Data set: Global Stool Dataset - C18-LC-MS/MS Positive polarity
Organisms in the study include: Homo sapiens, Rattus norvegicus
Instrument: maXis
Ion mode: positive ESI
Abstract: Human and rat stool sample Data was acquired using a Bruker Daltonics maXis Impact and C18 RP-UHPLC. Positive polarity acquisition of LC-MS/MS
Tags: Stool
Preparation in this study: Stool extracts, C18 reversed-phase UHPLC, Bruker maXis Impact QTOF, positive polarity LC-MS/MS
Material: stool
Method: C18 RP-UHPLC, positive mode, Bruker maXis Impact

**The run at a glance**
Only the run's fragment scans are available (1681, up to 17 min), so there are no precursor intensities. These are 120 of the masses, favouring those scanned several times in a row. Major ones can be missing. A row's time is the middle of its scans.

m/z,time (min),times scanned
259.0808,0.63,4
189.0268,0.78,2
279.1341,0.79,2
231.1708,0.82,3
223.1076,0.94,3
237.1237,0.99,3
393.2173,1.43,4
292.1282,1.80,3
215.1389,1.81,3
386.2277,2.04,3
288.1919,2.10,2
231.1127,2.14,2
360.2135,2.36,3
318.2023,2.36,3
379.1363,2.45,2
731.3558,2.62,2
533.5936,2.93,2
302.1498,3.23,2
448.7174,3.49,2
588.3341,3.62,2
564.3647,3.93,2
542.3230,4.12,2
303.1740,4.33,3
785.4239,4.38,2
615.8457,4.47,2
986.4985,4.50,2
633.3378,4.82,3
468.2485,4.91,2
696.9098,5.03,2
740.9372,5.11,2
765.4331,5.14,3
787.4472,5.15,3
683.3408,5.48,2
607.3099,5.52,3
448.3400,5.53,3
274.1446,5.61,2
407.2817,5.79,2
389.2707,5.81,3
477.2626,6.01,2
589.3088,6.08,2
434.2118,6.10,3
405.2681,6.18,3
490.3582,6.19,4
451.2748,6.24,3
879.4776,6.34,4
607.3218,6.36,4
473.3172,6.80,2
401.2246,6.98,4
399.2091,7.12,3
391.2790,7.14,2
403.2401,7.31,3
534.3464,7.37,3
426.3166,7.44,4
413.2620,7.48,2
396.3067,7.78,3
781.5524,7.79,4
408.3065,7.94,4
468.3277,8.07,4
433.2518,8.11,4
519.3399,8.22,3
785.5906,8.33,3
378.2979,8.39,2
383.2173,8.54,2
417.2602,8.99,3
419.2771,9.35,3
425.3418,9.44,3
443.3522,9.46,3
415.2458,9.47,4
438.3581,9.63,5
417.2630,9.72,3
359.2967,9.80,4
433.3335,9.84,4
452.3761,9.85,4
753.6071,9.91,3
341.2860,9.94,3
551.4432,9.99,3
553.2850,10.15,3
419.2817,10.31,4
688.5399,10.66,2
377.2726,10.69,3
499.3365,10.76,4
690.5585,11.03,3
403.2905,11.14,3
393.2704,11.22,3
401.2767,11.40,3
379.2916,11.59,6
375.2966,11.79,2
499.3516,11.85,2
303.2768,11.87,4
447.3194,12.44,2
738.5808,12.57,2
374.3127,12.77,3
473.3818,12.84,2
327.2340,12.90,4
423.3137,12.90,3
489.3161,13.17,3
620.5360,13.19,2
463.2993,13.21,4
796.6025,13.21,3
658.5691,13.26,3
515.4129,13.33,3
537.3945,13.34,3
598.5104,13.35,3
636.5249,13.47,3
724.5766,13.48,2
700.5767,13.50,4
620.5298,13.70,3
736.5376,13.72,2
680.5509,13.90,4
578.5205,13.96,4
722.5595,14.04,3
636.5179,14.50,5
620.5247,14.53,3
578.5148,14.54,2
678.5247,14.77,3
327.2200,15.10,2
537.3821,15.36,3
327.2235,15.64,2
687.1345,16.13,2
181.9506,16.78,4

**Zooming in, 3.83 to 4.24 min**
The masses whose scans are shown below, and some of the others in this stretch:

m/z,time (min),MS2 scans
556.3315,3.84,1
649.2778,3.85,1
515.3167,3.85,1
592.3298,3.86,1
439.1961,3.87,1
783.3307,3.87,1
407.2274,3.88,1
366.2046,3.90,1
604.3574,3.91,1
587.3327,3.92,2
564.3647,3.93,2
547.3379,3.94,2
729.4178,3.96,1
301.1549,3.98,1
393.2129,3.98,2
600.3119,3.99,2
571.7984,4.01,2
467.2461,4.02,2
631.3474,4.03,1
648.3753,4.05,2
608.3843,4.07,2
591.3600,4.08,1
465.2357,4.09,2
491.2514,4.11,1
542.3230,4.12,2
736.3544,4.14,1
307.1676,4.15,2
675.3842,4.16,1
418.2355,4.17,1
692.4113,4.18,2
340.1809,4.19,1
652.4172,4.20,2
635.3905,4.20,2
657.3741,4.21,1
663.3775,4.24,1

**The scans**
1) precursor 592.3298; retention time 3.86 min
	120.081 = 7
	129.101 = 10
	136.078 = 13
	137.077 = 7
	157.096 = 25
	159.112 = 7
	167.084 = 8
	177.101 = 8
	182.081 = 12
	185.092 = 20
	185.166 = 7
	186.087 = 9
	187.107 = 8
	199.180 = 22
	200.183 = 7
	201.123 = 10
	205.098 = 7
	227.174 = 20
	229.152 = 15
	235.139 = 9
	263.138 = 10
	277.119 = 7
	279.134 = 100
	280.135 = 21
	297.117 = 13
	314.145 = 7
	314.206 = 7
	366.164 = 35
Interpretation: Likely formula C29H45N5O8 ([M+H]+, ion C29H46N5O8+). This scan alone may not settle the call. Confidence 0.75.
Peak formulas, by exact mass: 314.145 C12H20N5O5+; 297.117 C12H17N4O5+; 279.134 C14H19N2O4+; 263.138 C14H19N2O3+; 235.139 C8H19N4O4+; 229.152 C11H21N2O3+; 227.174 C12H23N2O2+; 205.098 C11H13N2O2+; 201.123 C9H17N2O3+; 199.180 C11H23N2O+; 187.107 C8H15N2O3+; 186.087 C7H12N3O3+; 185.166 C10H21N2O+; 185.092 C8H13N2O3+; 182.081 C9H12NO3+; 177.101 C10H13N2O+; 167.084 C13H11+; 159.112 C7H15N2O2+; 136.078 C8H10NO+; 120.081 C8H10N+

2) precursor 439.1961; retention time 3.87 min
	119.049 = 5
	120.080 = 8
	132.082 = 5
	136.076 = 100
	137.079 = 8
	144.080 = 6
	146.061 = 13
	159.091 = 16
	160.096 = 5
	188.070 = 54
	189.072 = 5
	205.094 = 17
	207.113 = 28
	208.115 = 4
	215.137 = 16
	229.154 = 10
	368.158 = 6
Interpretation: Likely formula C23H26N4O5 ([M+H]+, ion C23H27N4O5+). Confidence 0.96. Likely class: Polypeptides.
Ranked candidates for C23H26N4O5 [M+H]+: CC(N)C(=O)NC(Cc1ccc(O)cc1)C(=O)NC(Cc1c[nH]c2ccccc12)C(=O)O, p=0.44; other, p=0.56
Peak formulas, by exact mass: 368.158 C20H22N3O4+; 229.154 C11H21N2O3+; 215.137 C10H19N2O3+; 207.113 C11H15N2O2+; 205.094 C6H13N4O4+; 188.070 C11H10NO2+; 159.091 C10H11N2+; 146.061 C9H8NO+; 144.080 C10H10N+; 136.076 C8H10NO+; 132.082 C9H10N+; 120.080 C8H10N+; 119.049 C8H7O+

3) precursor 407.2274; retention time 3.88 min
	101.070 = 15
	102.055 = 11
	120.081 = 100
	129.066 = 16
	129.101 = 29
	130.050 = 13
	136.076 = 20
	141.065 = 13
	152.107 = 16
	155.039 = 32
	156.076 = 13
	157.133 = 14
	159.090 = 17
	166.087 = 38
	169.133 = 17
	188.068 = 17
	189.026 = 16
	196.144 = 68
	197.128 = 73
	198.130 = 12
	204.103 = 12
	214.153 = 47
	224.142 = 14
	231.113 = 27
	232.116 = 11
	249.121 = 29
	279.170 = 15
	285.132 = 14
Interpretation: The ion is C20H31N4O5+. This ion alone may not settle the call. Confidence 0.94.
Peak formulas, by exact mass: 231.113 C13H15N2O2+; 224.142 C16H18N+; 214.153 C10H20N3O2+; 204.103 C12H14NO2+; 197.128 C10H17N2O2+; 196.144 C10H18N3O+; 189.026 C4H5N4O5+; 169.133 C9H17N2O+; 166.087 C9H12NO2+; 159.090 C10H11N2+; 157.133 C8H17N2O+; 156.076 C6H10N3O2+; 152.107 C9H14NO+; 141.065 C6H9N2O2+; 136.076 C8H10NO+; 130.050 C5H8NO3+; 129.101 C6H13N2O+; 129.066 C5H9N2O2+; 120.081 C8H10N+; 102.055 C4H8NO2+; 101.070 C4H9N2O+

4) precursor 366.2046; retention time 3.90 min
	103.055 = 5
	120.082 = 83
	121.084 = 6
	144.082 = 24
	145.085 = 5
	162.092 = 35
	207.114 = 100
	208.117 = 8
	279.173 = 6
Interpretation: Likely formula C18H27N3O5 ([M+H]+, ion C18H28N3O5+). Confidence 0.98. Likely class: Polypeptides.
Ranked candidates for C18H27N3O5 [M+H]+: Ser-Phe-Leu, CC(C)CC(NC(=O)C(Cc1ccccc1)NC(=O)C(N)CO)C(=O)O, p=0.23; Ser-Phe-Ile, CCC(C)C(NC(=O)C(Cc1ccccc1)NC(=O)C(N)CO)C(=O)O, p=0.15; other, p=0.62
Peak formulas, by exact mass: 207.114 C11H15N2O2+; 162.092 C10H12NO+; 144.082 C10H10N+; 120.082 C8H10N+; 103.055 C8H7+

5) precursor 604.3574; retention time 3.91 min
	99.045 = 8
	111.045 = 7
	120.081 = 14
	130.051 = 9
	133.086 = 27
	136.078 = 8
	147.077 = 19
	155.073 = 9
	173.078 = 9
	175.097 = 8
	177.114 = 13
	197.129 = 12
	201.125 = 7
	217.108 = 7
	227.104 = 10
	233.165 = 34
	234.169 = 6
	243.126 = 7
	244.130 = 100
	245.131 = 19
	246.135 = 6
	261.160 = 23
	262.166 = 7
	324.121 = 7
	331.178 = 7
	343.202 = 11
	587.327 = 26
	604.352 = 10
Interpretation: Best ion formula, uncertain: C26H54NO14+. This scan alone may not settle the call. Confidence 0.72.
Peak formulas, by exact mass: 604.352 precursor; 587.327 C26H51O14+; 324.121 C19H18NO4+; 262.166 C12H24NO5+; 217.108 C10H17O5+; 201.125 C14H17O+; 177.114 C8H17O4+; 175.097 C8H15O4+; 133.086 C6H13O3+; 111.045 C6H7O2+; 99.045 C5H7O2+

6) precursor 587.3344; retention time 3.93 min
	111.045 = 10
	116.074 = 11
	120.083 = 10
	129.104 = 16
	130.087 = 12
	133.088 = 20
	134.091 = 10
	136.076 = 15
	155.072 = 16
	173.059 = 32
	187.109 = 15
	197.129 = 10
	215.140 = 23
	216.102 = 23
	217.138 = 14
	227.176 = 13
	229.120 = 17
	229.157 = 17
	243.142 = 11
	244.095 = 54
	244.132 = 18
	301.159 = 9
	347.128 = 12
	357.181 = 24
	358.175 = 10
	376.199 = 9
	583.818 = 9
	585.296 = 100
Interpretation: Best ion formula, uncertain: C26H47N6O9+. This scan alone may not settle the call. Confidence 0.72.
Peak formulas, by exact mass: 358.175 C14H24N5O6+; 347.128 C11H19N6O7+; 227.176 C12H23N2O2+; 216.102 C13H14NO2+; 215.140 C10H19N2O3+; 197.129 C10H17N2O2+; 187.109 C8H15N2O3+; 136.076 C8H10NO+; 130.087 C6H12NO2+; 129.104 C6H13N2O+; 120.083 C8H10N+; 111.045 C6H7O2+

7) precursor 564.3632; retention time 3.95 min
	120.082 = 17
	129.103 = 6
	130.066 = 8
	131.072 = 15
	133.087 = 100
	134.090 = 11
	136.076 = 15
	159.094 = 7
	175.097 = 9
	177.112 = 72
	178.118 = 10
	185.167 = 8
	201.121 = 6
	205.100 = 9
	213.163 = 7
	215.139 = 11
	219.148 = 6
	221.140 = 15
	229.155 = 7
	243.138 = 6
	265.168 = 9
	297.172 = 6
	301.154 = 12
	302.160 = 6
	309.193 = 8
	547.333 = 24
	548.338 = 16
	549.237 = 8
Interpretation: [M+NH4]+ of C24H50O13, probably dodecaethylene glycol, OCCOCCOCCOCCOCCOCCOCCOCCOCCOCCOCCOCCO. Confidence 0.81. Likely class: Organooxygen compounds.
Ranked candidates for C24H50O13 [M+NH4]+: dodecaethylene glycol, OCCOCCOCCOCCOCCOCCOCCOCCOCCOCCOCCOCCO, p=0.81; other, p=0.19
Peak formulas, by exact mass: 547.333 C24H51O13+; 302.160 C14H24NO6+; 243.138 C16H19O2+; 221.140 C10H21O5+ (*CCOCCOCCOCCOCCO); 213.163 C16H21+; 205.100 C16H13+; 177.112 C8H17O4+ (*CCOCCOCCOCCO); 175.097 C8H15O4+; 133.087 C6H13O3+ (*CCOCCOCCO); 131.072 C6H11O3+

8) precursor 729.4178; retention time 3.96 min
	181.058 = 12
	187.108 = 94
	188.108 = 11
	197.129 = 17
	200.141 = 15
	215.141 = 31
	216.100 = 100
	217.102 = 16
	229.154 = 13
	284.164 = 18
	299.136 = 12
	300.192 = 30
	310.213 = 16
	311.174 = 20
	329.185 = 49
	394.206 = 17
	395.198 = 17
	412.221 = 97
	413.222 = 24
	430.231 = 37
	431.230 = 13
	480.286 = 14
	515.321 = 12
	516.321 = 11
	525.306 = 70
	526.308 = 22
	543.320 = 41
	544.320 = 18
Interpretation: Best ion formula, uncertain: C32H57N8O11+. Confidence 0.69.
Peak formulas, by exact mass: 197.129 C10H17N2O2+; 188.108 C12H14NO+; 187.108 C8H15N2O3+

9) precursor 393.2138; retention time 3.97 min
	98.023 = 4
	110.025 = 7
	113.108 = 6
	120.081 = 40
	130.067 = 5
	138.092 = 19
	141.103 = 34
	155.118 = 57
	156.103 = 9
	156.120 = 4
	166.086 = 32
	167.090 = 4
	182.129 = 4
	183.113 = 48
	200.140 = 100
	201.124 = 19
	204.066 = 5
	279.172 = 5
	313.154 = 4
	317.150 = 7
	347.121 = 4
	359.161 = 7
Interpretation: Likely formula C19H28N4O5 ([M+H]+, ion C19H29N4O5+). Confidence 0.92. Likely class: Polypeptides.
Ranked candidates for C19H28N4O5 [M+H]+: Asn-Ile-Phe, CCC(C)C(NC(=O)C(N)CC(N)=O)C(=O)NC(Cc1ccccc1)C(=O)O, p=0.06; Asn-Leu-Phe, CC(C)CC(NC(=O)C(N)CC(N)=O)C(=O)NC(Cc1ccccc1)C(=O)O, p=0.05; other, p=0.89
Peak formulas, by exact mass: 317.150 C17H21N2O4+; 313.154 C18H21N2O3+; 279.172 C15H23N2O3+; 204.066 C11H10NO3+; 201.124 C9H17N2O3+; 200.140 C9H18N3O2+; 183.113 C9H15N2O2+; 182.129 C9H16N3O+; 166.086 C9H12NO2+; 156.103 C8H14NO2+; 155.118 C8H15N2O+; 141.103 C7H13N2O+; 138.092 C8H12NO+; 120.081 C8H10N+; 113.108 C6H13N2+; 110.025 C5H4NO2+; 98.023 C4H4NO2+

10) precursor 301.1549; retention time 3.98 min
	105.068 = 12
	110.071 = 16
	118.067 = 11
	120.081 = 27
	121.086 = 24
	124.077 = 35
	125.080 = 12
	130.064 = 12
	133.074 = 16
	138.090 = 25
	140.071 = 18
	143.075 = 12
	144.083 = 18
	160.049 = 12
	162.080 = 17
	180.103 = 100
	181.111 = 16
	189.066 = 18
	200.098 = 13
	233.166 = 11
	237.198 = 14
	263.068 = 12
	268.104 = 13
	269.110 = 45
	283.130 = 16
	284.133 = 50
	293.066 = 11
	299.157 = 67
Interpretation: Best ion formula, uncertain: C17H21N2O3+. Confidence 0.66.
Peak formulas, by exact mass: 189.066 C10H9N2O2+; 180.103 C10H14NO2+; 144.083 C10H10N+; 140.071 C7H10NO2+; 138.090 C8H12NO+; 130.064 C9H8N+; 124.077 C7H10NO+; 121.086 C5H13O3+; 120.081 C8H10N+; 118.067 C8H8N+; 105.068 C3H9N2O2+

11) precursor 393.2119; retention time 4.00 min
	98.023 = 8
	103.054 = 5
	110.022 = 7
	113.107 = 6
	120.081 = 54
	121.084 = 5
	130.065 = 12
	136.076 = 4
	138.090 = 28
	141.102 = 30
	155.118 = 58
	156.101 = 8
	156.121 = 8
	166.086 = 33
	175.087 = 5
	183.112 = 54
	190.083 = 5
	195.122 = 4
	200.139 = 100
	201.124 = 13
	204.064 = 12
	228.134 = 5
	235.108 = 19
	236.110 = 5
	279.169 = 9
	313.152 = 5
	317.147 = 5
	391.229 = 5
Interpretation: Likely formula C19H28N4O5 ([M+H]+, ion C19H29N4O5+). Confidence 0.93. Likely class: Polypeptides. This scan alone may not settle the call.
Ranked candidates for C19H28N4O5 [M+H]+: Asn-Ile-Phe, CCC(C)C(NC(=O)C(N)CC(N)=O)C(=O)NC(Cc1ccccc1)C(=O)O, p=0.06; Asn-Leu-Phe, CC(C)CC(NC(=O)C(N)CC(N)=O)C(=O)NC(Cc1ccccc1)C(=O)O, p=0.04; other, p=0.90
Peak formulas, by exact mass: 317.147 C17H21N2O4+; 235.108 C12H15N2O3+; 228.134 C10H18N3O3+; 204.064 C11H10NO3+; 201.124 C9H17N2O3+; 200.139 C9H18N3O2+; 190.083 C6H12N3O4+; 183.112 C9H15N2O2+; 175.087 C10H11N2O+; 166.086 C9H12NO2+; 156.101 C8H14NO2+; 155.118 C8H15N2O+; 141.102 C7H13N2O+; 136.076 C8H10NO+; 130.065 C9H8N+; 120.081 C8H10N+; 113.107 C6H13N2+; 103.054 C8H7+; 98.023 C4H4NO2+

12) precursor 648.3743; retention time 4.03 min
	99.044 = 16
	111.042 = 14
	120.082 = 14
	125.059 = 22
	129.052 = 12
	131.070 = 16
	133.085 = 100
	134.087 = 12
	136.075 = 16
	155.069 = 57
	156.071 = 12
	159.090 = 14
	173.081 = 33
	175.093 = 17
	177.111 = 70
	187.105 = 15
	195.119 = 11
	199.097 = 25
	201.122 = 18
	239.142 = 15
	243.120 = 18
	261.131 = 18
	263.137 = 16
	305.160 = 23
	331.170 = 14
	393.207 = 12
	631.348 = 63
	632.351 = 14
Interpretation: Likely formula C28H54O15 ([M+NH4]+, ion C28H58NO15+). This scan alone may not settle the call. Confidence 0.83.
Ranked candidates for C28H54O15 [M+NH4]+: OCCOCCOCCOCCOCCOCCOC1COC2C(OCCOCCOCCOCCOCCO)COC12 (in silico), p=0.07; O=C(O)CCCCC(=O)OCCOCCOCCOCCOCCOCCOCCOCCOCCOCCOCCO, p=0.04; other, p=0.89
Peak formulas, by exact mass: 631.348 C28H55O15+; 331.170 C23H23O2+; 305.160 C14H25O7+; 261.131 C12H21O6+; 243.120 C12H19O5+; 239.142 C17H19O+; 199.097 C10H15O4+; 177.111 C8H17O4+; 173.081 C8H13O4+; 155.069 C8H11O3+; 133.085 C6H13O3+; 131.070 C6H11O3+; 125.059 C7H9O2+; 99.044 C5H7O2+

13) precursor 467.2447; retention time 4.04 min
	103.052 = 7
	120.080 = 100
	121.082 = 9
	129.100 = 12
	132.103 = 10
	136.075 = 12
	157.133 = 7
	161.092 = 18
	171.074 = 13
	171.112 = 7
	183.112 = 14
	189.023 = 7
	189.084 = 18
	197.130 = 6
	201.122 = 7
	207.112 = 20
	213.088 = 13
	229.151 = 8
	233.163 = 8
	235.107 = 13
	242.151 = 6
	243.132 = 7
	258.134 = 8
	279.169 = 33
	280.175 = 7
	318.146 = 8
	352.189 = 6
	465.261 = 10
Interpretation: Likely formula C22H34N4O7 ([M+H]+, ion C22H35N4O7+). Confidence 0.90. Likely class: Polypeptides. This scan alone may not settle the call.
Peak formulas, by exact mass: 280.175 C12H26NO6+; 258.134 C12H20NO5+; 242.151 C11H20N3O3+; 235.107 C12H15N2O3+; 213.088 C9H13N2O4+; 207.112 C11H15N2O2+; 201.122 C9H17N2O3+; 197.130 C10H17N2O2+; 189.023 C4H5N4O5+; 183.112 C9H15N2O2+; 171.112 C8H15N2O2+; 161.092 C6H13N2O3+; 157.133 C8H17N2O+; 136.075 C8H10NO+; 132.103 C6H14NO2+; 120.080 C8H10N+; 103.052 C8H7+

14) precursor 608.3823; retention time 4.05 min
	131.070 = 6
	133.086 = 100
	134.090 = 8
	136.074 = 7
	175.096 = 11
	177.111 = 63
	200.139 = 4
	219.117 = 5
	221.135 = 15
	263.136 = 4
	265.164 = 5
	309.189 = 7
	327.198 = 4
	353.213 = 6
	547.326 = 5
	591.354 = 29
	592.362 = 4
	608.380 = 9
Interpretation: [M+NH4]+ of C26H54O14, probably HO-PEG13-OH, OCCOCCOCCOCCOCCOCCOCCOCCOCCOCCOCCOCCOCCO. Confidence 0.71. Likely class: Organooxygen compounds.
Ranked candidates for C26H54O14 [M+NH4]+: HO-PEG13-OH, OCCOCCOCCOCCOCCOCCOCCOCCOCCOCCOCCOCCOCCO, p=0.71; other, p=0.29
Peak formulas, by exact mass: 608.380 precursor; 591.354 C26H55O14+; 547.326 C24H51O13+ (*OCCOCCOCCOCCOCCOCCOCCOCCOCCOCCOCCOCCO); 309.189 C14H29O7+ (*CCOCCOCCOCCOCCOCCOCCO); 265.164 C12H25O6+ (*CCOCCOCCOCCOCCOCCO); 219.117 C17H15+; 177.111 C8H17O4+ (*CCOCCOCCOCCO); 175.096 C8H15O4+; 133.086 C6H13O3+ (*CCOCCOCCO); 131.070 C6H11O3+

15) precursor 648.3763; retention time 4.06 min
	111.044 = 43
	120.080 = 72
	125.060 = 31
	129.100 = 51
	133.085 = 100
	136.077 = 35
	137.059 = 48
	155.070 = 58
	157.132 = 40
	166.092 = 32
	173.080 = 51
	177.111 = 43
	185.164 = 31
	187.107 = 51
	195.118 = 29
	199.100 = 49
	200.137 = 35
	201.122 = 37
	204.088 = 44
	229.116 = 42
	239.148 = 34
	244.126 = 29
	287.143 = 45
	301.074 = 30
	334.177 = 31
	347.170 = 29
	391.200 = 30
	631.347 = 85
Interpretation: Best ion formula, uncertain: C28H58NO15+. This scan alone may not settle the call. Confidence 0.74.
Peak formulas, by exact mass: 631.347 C28H55O15+; 347.170 C16H27O8+; 301.074 C9H17O11+; 287.143 C21H19O+; 239.148 C10H23O6+; 204.088 C8H14NO5+; 195.118 C15H15+; 177.111 C8H17O4+; 173.080 C8H13O4+; 155.070 C8H11O3+; 137.059 C8H9O2+; 133.085 C6H13O3+; 125.060 C7H9O2+; 111.044 C6H7O2+

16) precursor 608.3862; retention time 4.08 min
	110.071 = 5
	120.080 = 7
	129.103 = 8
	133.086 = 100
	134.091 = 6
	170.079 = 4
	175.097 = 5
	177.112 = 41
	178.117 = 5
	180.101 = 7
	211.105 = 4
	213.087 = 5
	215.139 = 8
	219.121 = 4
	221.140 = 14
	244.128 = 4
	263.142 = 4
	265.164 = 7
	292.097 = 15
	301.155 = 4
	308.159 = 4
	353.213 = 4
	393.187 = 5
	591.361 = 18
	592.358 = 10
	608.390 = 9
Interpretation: [M+NH4]+ of C26H54O14, probably HO-PEG13-OH, OCCOCCOCCOCCOCCOCCOCCOCCOCCOCCOCCOCCOCCO. Confidence 0.78. Likely class: Organooxygen compounds.
Ranked candidates for C26H54O14 [M+NH4]+: HO-PEG13-OH, OCCOCCOCCOCCOCCOCCOCCOCCOCCOCCOCCOCCOCCO, p=0.78; other, p=0.22
Peak formulas, by exact mass: 608.390 precursor; 592.358 C25H54NO14+; 591.361 C26H55O14+; 265.164 C12H25O6+ (*CCOCCOCCOCCOCCOCCO); 263.142 C19H19O+; 221.140 C10H21O5+ (*CCOCCOCCOCCOCCO); 219.121 C10H19O5+; 180.101 C10H14NO2+; 177.112 C8H17O4+ (*CCOCCOCCOCCO); 175.097 C8H15O4+; 133.086 C6H13O3+ (*CCOCCOCCO)

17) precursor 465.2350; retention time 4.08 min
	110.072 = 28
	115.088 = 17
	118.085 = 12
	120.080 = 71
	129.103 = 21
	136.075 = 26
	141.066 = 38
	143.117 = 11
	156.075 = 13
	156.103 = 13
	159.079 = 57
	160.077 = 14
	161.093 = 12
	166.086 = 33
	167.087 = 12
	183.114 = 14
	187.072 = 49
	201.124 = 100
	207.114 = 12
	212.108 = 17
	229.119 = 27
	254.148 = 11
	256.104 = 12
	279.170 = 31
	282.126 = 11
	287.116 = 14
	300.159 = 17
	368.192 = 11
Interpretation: Best ion formula, uncertain: C22H33N4O7+. Confidence 0.80.
Peak formulas, by exact mass: 279.170 C15H23N2O3+; 229.119 C10H17N2O4+; 212.108 C14H14NO+; 207.114 C11H15N2O2+; 201.124 C9H17N2O3+; 187.072 C7H11N2O4+; 183.114 C9H15N2O2+; 166.086 C9H12NO2+; 161.093 C6H13N2O3+; 160.077 C10H10NO+; 156.103 C8H14NO2+; 143.117 C7H15N2O+; 141.066 C6H9N2O2+; 136.075 C8H10NO+; 129.103 C6H13N2O+; 120.080 C8H10N+; 115.088 C5H11N2O+; 110.072 C5H8N3+

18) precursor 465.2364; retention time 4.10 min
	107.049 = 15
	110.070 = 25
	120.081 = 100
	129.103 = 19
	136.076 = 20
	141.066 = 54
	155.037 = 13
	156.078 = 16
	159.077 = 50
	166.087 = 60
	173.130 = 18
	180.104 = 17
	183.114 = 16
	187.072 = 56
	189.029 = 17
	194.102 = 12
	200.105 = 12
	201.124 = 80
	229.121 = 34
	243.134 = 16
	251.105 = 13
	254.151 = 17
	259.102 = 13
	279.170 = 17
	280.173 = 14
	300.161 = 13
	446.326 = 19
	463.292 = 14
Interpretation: Best ion formula, uncertain: C22H33N4O7+. This scan alone may not settle the call. Confidence 0.78.
Peak formulas, by exact mass: 300.161 C18H22NO3+; 280.173 C12H26NO6+; 279.170 C15H23N2O3+; 259.102 C9H15N4O5+; 243.134 C11H19N2O4+; 201.124 C9H17N2O3+; 194.102 C7H16NO5+; 189.029 C9H5N2O3+; 187.072 C7H11N2O4+; 183.114 C9H15N2O2+; 180.104 C10H14NO2+; 173.130 C8H17N2O2+; 166.087 C9H12NO2+; 159.077 C6H11N2O3+; 141.066 C6H9N2O2+; 136.076 C8H10NO+; 129.103 C6H13N2O+; 120.081 C8H10N+; 110.070 C5H8N3+; 107.049 C7H7O+

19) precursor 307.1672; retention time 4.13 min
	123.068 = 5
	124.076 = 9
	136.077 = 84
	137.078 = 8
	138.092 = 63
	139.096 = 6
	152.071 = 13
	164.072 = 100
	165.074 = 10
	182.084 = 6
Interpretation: The ion is C16H23N2O4+. Confidence 0.99.
Peak formulas, by exact mass: 164.072 C9H10NO2+; 152.071 C8H10NO2+; 138.092 C8H12NO+; 136.077 C8H10NO+; 124.076 C7H10NO+

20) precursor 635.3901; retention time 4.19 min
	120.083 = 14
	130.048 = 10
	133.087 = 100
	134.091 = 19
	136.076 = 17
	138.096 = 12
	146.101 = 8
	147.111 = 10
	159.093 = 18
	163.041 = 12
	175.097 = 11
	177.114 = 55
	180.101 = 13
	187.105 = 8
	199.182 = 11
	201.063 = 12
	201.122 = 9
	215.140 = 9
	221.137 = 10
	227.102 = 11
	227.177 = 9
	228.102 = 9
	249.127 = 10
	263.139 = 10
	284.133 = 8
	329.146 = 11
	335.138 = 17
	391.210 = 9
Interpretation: Tentatively HO-PEG14-OH, OCCOCCOCCOCCOCCOCCOCCOCCOCCOCCOCCOCCOCCOCCO (C28H58O15, [M+H]+). Some main peaks are unassigned, so the spectrum may be mixed.

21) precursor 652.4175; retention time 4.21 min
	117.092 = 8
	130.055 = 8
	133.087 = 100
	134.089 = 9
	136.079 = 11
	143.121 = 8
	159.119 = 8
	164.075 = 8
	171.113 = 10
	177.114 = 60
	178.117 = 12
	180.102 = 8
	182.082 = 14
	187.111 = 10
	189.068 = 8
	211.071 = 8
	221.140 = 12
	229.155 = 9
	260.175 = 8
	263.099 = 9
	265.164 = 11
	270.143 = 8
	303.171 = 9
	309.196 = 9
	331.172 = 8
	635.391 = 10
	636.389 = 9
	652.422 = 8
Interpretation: Appears at about the same time as scan 20, and together they fit one molecule, C28H58O15, as [M+H]+ there and [M+NH4]+ here. The ion is then C28H62NO15+.
Peak formulas, by exact mass: 635.391 C28H59O15+; 303.171 C22H23O+; 265.164 C12H25O6+; 221.140 C10H21O5+; 189.068 C15H9+; 187.111 C13H15O+; 182.082 C9H12NO3+; 180.102 C10H14NO2+; 133.087 C6H13O3+; 117.092 C6H13O2+

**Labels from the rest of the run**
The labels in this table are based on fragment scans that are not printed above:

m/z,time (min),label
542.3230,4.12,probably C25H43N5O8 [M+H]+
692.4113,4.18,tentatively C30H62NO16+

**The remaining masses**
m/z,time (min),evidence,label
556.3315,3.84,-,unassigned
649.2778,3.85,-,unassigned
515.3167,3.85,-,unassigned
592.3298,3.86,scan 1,probably C29H45N5O8 [M+H]+
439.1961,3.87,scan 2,probably C23H26N4O5 [M+H]+
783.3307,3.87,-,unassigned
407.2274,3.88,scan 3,probably C20H31N4O5+
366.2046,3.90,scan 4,probably C18H27N3O5 [M+H]+
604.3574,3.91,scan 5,tentatively C26H54NO14+
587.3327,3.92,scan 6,tentatively C26H47N6O9+
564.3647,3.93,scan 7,"likely dodecaethylene glycol, C24H50O13 [M+NH4]+, usually a lab contaminant"
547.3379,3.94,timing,"probably [M+H]+ of the molecule that gives 564.3647 (likely dodecaethylene glycol), usually a lab contaminant"
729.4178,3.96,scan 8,tentatively C32H57N8O11+
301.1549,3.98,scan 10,tentatively C17H21N2O3+
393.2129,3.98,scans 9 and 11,probably C19H28N4O5 [M+H]+
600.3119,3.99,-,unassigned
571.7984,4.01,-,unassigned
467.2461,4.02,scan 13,probably C22H34N4O7 [M+H]+
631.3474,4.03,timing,probably [M+H]+ of the molecule that gives 648.3753 (C28H54O15)
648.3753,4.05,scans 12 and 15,probably C28H54O15 [M+NH4]+
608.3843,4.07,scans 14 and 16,"likely HO-PEG13-OH, C26H54O14 [M+NH4]+, usually a lab contaminant"
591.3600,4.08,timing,"probably [M+H]+ of the molecule that gives 608.3843 (likely HO-PEG13-OH), usually a lab contaminant"
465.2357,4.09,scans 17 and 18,tentatively C22H33N4O7+
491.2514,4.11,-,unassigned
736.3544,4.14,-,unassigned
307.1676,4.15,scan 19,C16H23N2O4+
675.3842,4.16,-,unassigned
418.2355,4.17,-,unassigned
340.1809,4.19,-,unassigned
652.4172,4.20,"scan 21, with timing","probably [M+NH4]+ of the molecule that gives 635.3905 (tentatively HO-PEG14-OH), usually a lab contaminant"
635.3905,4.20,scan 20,"tentatively HO-PEG14-OH, C28H58O15 [M+H]+ (the spectrum may be mixed), usually a lab contaminant"
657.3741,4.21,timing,"probably [M+Na]+ of the molecule that gives 635.3905 (tentatively HO-PEG14-OH), usually a lab contaminant"
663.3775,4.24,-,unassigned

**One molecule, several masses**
- At 3.93 min, 2 masses probably come from one molecule, likely dodecaethylene glycol (C24H50O13), usually a lab contaminant: 564.3647 [M+NH4]+ and 547.3379 [M+H]+.
- At 4.05 min, 2 masses probably come from one molecule, C28H54O15: 648.3753 [M+NH4]+ and 631.3474 [M+H]+.
- At 4.07 min, 2 masses probably come from one molecule, likely HO-PEG13-OH (C26H54O14), usually a lab contaminant: 608.3843 [M+NH4]+ and 591.3600 [M+H]+.
- At 4.20 min, 3 masses probably come from one molecule, tentatively HO-PEG14-OH (C28H58O15), usually a lab contaminant: 635.3905 [M+H]+, 657.3741 [M+Na]+ and 652.4172 [M+NH4]+.